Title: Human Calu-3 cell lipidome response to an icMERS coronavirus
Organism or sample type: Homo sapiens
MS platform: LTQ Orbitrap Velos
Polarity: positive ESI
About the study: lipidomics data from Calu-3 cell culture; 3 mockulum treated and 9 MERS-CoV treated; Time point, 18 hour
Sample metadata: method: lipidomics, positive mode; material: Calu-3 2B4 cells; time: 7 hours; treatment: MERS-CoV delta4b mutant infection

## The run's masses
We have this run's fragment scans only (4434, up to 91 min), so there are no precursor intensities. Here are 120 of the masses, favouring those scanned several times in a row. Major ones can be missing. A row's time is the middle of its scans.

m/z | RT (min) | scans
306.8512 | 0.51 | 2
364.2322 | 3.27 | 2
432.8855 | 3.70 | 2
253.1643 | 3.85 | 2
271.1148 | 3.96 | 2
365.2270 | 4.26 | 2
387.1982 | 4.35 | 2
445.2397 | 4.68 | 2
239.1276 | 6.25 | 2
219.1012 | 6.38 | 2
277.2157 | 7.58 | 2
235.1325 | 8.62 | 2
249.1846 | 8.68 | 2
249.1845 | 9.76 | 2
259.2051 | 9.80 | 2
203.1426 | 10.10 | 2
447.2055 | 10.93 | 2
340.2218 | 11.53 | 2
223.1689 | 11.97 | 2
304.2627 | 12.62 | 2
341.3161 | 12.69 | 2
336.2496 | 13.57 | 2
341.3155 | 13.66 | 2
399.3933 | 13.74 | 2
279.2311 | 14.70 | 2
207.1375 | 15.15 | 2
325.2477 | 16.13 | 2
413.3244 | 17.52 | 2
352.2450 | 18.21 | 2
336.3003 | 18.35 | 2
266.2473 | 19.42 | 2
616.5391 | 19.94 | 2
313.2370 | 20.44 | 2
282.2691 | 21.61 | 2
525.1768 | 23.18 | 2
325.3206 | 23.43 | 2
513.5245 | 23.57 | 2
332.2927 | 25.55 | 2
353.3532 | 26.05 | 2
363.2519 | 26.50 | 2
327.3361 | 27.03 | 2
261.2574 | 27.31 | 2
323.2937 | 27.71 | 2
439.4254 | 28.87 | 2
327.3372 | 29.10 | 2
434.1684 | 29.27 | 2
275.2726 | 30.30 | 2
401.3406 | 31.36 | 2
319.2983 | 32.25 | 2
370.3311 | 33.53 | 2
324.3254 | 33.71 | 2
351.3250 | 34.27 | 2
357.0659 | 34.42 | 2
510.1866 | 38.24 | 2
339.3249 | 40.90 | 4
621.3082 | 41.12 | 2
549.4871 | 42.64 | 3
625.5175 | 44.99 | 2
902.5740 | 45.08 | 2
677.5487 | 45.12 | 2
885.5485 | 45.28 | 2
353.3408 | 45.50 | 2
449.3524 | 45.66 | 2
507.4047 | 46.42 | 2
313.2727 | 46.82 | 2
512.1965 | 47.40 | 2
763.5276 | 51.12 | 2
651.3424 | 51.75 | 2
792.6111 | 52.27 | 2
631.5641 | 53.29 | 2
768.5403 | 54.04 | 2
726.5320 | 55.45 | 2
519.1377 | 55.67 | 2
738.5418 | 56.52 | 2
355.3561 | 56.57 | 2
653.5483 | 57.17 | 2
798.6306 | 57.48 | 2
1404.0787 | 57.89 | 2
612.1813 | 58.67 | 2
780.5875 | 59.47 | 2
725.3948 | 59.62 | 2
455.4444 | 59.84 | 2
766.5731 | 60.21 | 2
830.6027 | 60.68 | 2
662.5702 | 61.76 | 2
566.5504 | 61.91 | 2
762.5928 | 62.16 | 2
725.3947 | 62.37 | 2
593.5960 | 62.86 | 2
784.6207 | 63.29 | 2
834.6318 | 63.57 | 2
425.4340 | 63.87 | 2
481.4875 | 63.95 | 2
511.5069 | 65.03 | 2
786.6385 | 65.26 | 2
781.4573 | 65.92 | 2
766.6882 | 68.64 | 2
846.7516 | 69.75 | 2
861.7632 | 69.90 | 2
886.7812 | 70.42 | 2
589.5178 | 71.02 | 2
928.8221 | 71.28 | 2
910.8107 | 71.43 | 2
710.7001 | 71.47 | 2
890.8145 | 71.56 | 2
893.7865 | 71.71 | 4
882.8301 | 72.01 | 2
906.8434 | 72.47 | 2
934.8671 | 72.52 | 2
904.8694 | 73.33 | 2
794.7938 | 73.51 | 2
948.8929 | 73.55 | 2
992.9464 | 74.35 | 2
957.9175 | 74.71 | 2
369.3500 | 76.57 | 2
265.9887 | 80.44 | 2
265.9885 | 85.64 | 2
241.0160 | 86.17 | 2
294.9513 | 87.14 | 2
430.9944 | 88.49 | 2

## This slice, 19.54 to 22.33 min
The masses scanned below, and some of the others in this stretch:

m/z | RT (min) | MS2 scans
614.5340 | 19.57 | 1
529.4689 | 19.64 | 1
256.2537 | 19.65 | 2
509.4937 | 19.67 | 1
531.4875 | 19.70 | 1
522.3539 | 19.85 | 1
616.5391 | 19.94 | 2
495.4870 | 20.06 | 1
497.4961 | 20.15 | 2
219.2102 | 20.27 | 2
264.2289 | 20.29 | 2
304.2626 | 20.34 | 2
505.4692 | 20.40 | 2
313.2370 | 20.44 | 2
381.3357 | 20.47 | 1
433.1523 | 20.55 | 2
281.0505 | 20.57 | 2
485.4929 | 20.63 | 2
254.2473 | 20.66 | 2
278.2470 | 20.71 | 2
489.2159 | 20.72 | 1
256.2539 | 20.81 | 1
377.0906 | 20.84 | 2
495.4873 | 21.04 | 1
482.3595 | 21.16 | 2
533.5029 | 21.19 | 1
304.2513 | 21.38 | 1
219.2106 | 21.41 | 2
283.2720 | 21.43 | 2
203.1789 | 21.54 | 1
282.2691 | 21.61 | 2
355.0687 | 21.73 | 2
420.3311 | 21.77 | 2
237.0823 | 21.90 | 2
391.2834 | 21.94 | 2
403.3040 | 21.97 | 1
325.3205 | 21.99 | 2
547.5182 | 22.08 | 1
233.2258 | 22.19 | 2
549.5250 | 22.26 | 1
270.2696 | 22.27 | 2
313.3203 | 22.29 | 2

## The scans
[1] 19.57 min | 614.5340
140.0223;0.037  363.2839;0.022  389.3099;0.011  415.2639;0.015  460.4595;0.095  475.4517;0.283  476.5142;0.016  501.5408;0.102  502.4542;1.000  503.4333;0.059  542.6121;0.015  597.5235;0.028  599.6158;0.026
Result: Ion formula probably C36H72NO6+. A better scan would help confirm this.

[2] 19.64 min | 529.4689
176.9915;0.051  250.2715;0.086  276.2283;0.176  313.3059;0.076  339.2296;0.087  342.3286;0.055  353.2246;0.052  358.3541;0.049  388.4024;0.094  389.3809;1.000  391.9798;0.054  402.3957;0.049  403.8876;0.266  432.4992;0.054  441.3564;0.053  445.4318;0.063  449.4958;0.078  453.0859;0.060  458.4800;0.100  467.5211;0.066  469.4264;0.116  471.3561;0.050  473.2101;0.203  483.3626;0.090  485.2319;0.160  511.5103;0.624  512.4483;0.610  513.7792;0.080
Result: Ion formula probably C32H62N2NaO2+. This ion alone may not settle the call.

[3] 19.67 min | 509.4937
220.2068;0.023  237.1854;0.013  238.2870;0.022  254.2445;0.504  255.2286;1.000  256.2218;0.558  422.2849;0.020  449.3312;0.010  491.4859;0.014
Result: Ion formula probably C32H63N2O2+. What was isolated is the M+2 isotope of that ion.

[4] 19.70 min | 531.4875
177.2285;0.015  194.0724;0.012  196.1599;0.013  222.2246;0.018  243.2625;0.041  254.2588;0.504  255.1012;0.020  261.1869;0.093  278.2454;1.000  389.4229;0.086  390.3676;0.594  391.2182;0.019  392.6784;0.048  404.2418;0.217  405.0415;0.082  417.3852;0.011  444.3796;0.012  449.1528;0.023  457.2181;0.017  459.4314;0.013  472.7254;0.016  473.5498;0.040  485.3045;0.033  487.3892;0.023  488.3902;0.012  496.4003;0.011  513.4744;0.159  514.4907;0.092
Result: Ion formula probably C34H63N2O2+. A better scan would help confirm this.

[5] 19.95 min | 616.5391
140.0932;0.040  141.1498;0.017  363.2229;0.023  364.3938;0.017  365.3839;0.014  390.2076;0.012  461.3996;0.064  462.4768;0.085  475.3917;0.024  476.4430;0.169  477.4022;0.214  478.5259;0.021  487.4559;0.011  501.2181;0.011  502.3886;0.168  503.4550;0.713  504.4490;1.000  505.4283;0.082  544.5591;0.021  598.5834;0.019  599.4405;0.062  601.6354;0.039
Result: Reads as inorganic or metal-containing ion. A better scan would help confirm this.

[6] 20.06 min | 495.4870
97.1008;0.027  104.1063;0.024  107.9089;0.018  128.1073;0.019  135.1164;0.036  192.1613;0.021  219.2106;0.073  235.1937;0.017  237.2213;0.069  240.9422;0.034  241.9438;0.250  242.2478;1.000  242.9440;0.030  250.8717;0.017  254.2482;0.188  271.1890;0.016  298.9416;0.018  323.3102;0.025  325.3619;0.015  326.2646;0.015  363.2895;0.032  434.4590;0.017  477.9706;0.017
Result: Peaks explained: 254.2482 C16H32NO+, 242.2478 C15H32NO+, 219.2106 C16H27+. Ion formula probably C31H63N2O2+.
Structure candidates for C31H62N2O2 [M+H]+, most likely first: N-[(pentadecanoylamino)methyl]pentadecanamide, CCCCCCCCCCCCCCC(=O)NCNC(=O)CCCCCCCCCCCCCC (24%) | something else (76%)

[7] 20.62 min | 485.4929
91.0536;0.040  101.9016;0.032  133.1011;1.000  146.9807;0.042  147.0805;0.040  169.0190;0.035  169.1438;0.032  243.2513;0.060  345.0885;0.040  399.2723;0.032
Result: Fragments with one fitting formula: 133.1011 C10H13+. Ranked ion formulas (unconfirmed): C31H65O3+, score 0.55. Top candidate: [M+H]+ of C31H64O3.

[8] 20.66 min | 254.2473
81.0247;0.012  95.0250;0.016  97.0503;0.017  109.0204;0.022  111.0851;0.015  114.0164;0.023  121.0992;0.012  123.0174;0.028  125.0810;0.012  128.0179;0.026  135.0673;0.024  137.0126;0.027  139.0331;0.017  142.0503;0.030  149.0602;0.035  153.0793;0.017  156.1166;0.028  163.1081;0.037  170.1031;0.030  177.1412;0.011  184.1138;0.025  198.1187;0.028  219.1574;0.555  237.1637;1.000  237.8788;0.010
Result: The ion is C16H32NO+. A better scan would help confirm this. Some main peaks are unassigned, so the spectrum may be mixed.

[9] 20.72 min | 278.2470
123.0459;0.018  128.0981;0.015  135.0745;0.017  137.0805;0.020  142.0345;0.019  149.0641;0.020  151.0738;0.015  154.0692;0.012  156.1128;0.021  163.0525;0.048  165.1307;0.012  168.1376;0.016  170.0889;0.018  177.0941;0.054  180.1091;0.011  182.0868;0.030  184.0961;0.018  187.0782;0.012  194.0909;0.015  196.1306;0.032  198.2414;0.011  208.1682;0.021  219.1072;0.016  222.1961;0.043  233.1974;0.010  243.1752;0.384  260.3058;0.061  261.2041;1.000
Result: The ion is C18H32NO+. A better scan would help confirm this. Some main peaks are unassigned, so the spectrum may be mixed.

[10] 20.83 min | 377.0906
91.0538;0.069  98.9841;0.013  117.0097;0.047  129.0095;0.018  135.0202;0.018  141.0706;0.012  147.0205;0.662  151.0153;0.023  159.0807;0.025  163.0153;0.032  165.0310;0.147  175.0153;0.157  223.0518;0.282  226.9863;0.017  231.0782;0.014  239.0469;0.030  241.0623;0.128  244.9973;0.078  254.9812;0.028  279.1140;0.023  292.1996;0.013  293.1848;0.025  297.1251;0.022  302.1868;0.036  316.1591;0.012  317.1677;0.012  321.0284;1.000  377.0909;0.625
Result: Reads as metal adduct ion.

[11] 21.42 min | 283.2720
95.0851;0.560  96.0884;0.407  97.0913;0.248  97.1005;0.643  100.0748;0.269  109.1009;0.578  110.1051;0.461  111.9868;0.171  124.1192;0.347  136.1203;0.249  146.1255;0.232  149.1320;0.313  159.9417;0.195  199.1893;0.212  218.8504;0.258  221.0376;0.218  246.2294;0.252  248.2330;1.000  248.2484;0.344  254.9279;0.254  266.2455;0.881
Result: Precursor loses NH3 to 266.2455. Fragments with one fitting formula: 97.1005 C7H13+.

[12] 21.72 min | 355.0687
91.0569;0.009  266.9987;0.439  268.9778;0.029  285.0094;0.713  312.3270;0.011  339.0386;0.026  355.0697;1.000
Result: Reads as siloxane background ion.

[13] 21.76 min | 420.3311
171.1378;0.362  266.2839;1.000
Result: Fragments: 266.2839 C18H36N+, 171.1378 C10H19O2+. Ion formula probably C22H46NO6+.

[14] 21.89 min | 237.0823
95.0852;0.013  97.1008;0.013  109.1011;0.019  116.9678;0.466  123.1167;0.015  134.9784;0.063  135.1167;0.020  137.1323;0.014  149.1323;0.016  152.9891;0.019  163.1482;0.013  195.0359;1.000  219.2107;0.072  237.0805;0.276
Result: Reads as inorganic or metal-containing ion.

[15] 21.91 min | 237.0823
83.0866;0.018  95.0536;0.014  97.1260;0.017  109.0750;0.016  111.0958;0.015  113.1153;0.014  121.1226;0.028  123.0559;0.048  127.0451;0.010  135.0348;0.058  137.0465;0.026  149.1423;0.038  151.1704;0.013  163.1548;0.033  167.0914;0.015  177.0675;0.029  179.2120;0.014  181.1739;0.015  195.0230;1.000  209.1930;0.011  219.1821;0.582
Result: Reads as inorganic or metal-containing ion. A better scan would help confirm this.

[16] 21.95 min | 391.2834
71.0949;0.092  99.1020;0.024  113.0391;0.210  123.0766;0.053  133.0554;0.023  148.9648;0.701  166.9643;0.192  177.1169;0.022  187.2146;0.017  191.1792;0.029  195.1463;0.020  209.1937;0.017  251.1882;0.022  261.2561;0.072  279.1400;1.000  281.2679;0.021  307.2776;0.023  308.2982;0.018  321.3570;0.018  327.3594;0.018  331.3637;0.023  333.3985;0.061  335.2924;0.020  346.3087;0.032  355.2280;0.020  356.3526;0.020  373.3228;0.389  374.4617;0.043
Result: Ion formula probably C24H39O4+. Some main peaks are unassigned, so the spectrum may be mixed.

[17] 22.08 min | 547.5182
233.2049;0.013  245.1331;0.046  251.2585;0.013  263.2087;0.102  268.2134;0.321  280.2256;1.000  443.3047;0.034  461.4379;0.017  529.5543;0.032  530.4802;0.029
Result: Ranked ion formulas (unconfirmed): C35H67N2O2+, score 0.83. Top candidate: [M+H]+ of C35H66N2O2.

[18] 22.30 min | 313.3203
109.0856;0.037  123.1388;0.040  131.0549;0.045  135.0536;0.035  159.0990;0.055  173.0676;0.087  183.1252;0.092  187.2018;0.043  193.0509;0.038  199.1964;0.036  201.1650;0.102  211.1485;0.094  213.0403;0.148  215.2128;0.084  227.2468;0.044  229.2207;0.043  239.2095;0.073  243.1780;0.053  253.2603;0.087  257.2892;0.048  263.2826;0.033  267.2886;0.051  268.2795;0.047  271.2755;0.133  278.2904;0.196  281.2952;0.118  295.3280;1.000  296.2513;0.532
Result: Precursor loses CH4O to 281.2952. The ion is C19H41N2O+. A better scan would help confirm this. Some main peaks are unassigned, so the spectrum may be mixed.

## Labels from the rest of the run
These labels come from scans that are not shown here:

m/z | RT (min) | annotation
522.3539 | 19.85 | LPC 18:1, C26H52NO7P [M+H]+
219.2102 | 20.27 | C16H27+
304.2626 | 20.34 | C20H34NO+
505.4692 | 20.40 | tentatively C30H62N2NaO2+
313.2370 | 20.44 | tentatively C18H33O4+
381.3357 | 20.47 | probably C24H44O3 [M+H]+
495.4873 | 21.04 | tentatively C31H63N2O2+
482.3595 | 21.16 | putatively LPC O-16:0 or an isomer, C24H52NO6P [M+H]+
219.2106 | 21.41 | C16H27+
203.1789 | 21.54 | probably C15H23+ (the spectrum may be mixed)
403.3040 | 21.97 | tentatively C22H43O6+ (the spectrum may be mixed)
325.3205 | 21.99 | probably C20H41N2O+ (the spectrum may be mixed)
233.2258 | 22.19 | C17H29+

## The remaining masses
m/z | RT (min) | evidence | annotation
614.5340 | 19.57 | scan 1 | tentatively C36H72NO6+
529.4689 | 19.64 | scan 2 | tentatively C32H62N2NaO2+
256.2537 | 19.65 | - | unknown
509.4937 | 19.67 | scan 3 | perhaps an isotope peak of C32H63N2O2+
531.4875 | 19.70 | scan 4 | tentatively C34H63N2O2+
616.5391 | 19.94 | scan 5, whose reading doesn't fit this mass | unknown
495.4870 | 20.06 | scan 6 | tentatively C31H63N2O2+
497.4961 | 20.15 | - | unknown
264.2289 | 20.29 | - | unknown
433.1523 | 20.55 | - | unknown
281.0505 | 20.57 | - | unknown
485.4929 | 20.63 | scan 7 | unknown
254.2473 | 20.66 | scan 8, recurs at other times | probably C16H32NO+ (the spectrum may be mixed) (perhaps background, or a peak's tail)
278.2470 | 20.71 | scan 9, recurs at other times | probably C18H32NO+ (the spectrum may be mixed) (perhaps background, or a peak's tail)
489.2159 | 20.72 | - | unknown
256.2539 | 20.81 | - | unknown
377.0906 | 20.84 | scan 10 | probably a metal adduct ion
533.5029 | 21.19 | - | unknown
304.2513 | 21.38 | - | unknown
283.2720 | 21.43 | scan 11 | unknown
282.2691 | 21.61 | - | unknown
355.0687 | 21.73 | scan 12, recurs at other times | probably a siloxane background ion (perhaps background, or a peak's tail)
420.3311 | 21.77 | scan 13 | tentatively C22H46NO6+
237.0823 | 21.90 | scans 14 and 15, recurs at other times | probably an inorganic or metal-containing ion (perhaps background, or a peak's tail)
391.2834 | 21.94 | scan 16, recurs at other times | tentatively C24H39O4+ (the spectrum may be mixed) (perhaps background, or a peak's tail)
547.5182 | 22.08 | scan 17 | unknown
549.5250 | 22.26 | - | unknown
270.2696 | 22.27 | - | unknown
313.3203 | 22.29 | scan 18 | probably C19H41N2O+ (the spectrum may be mixed)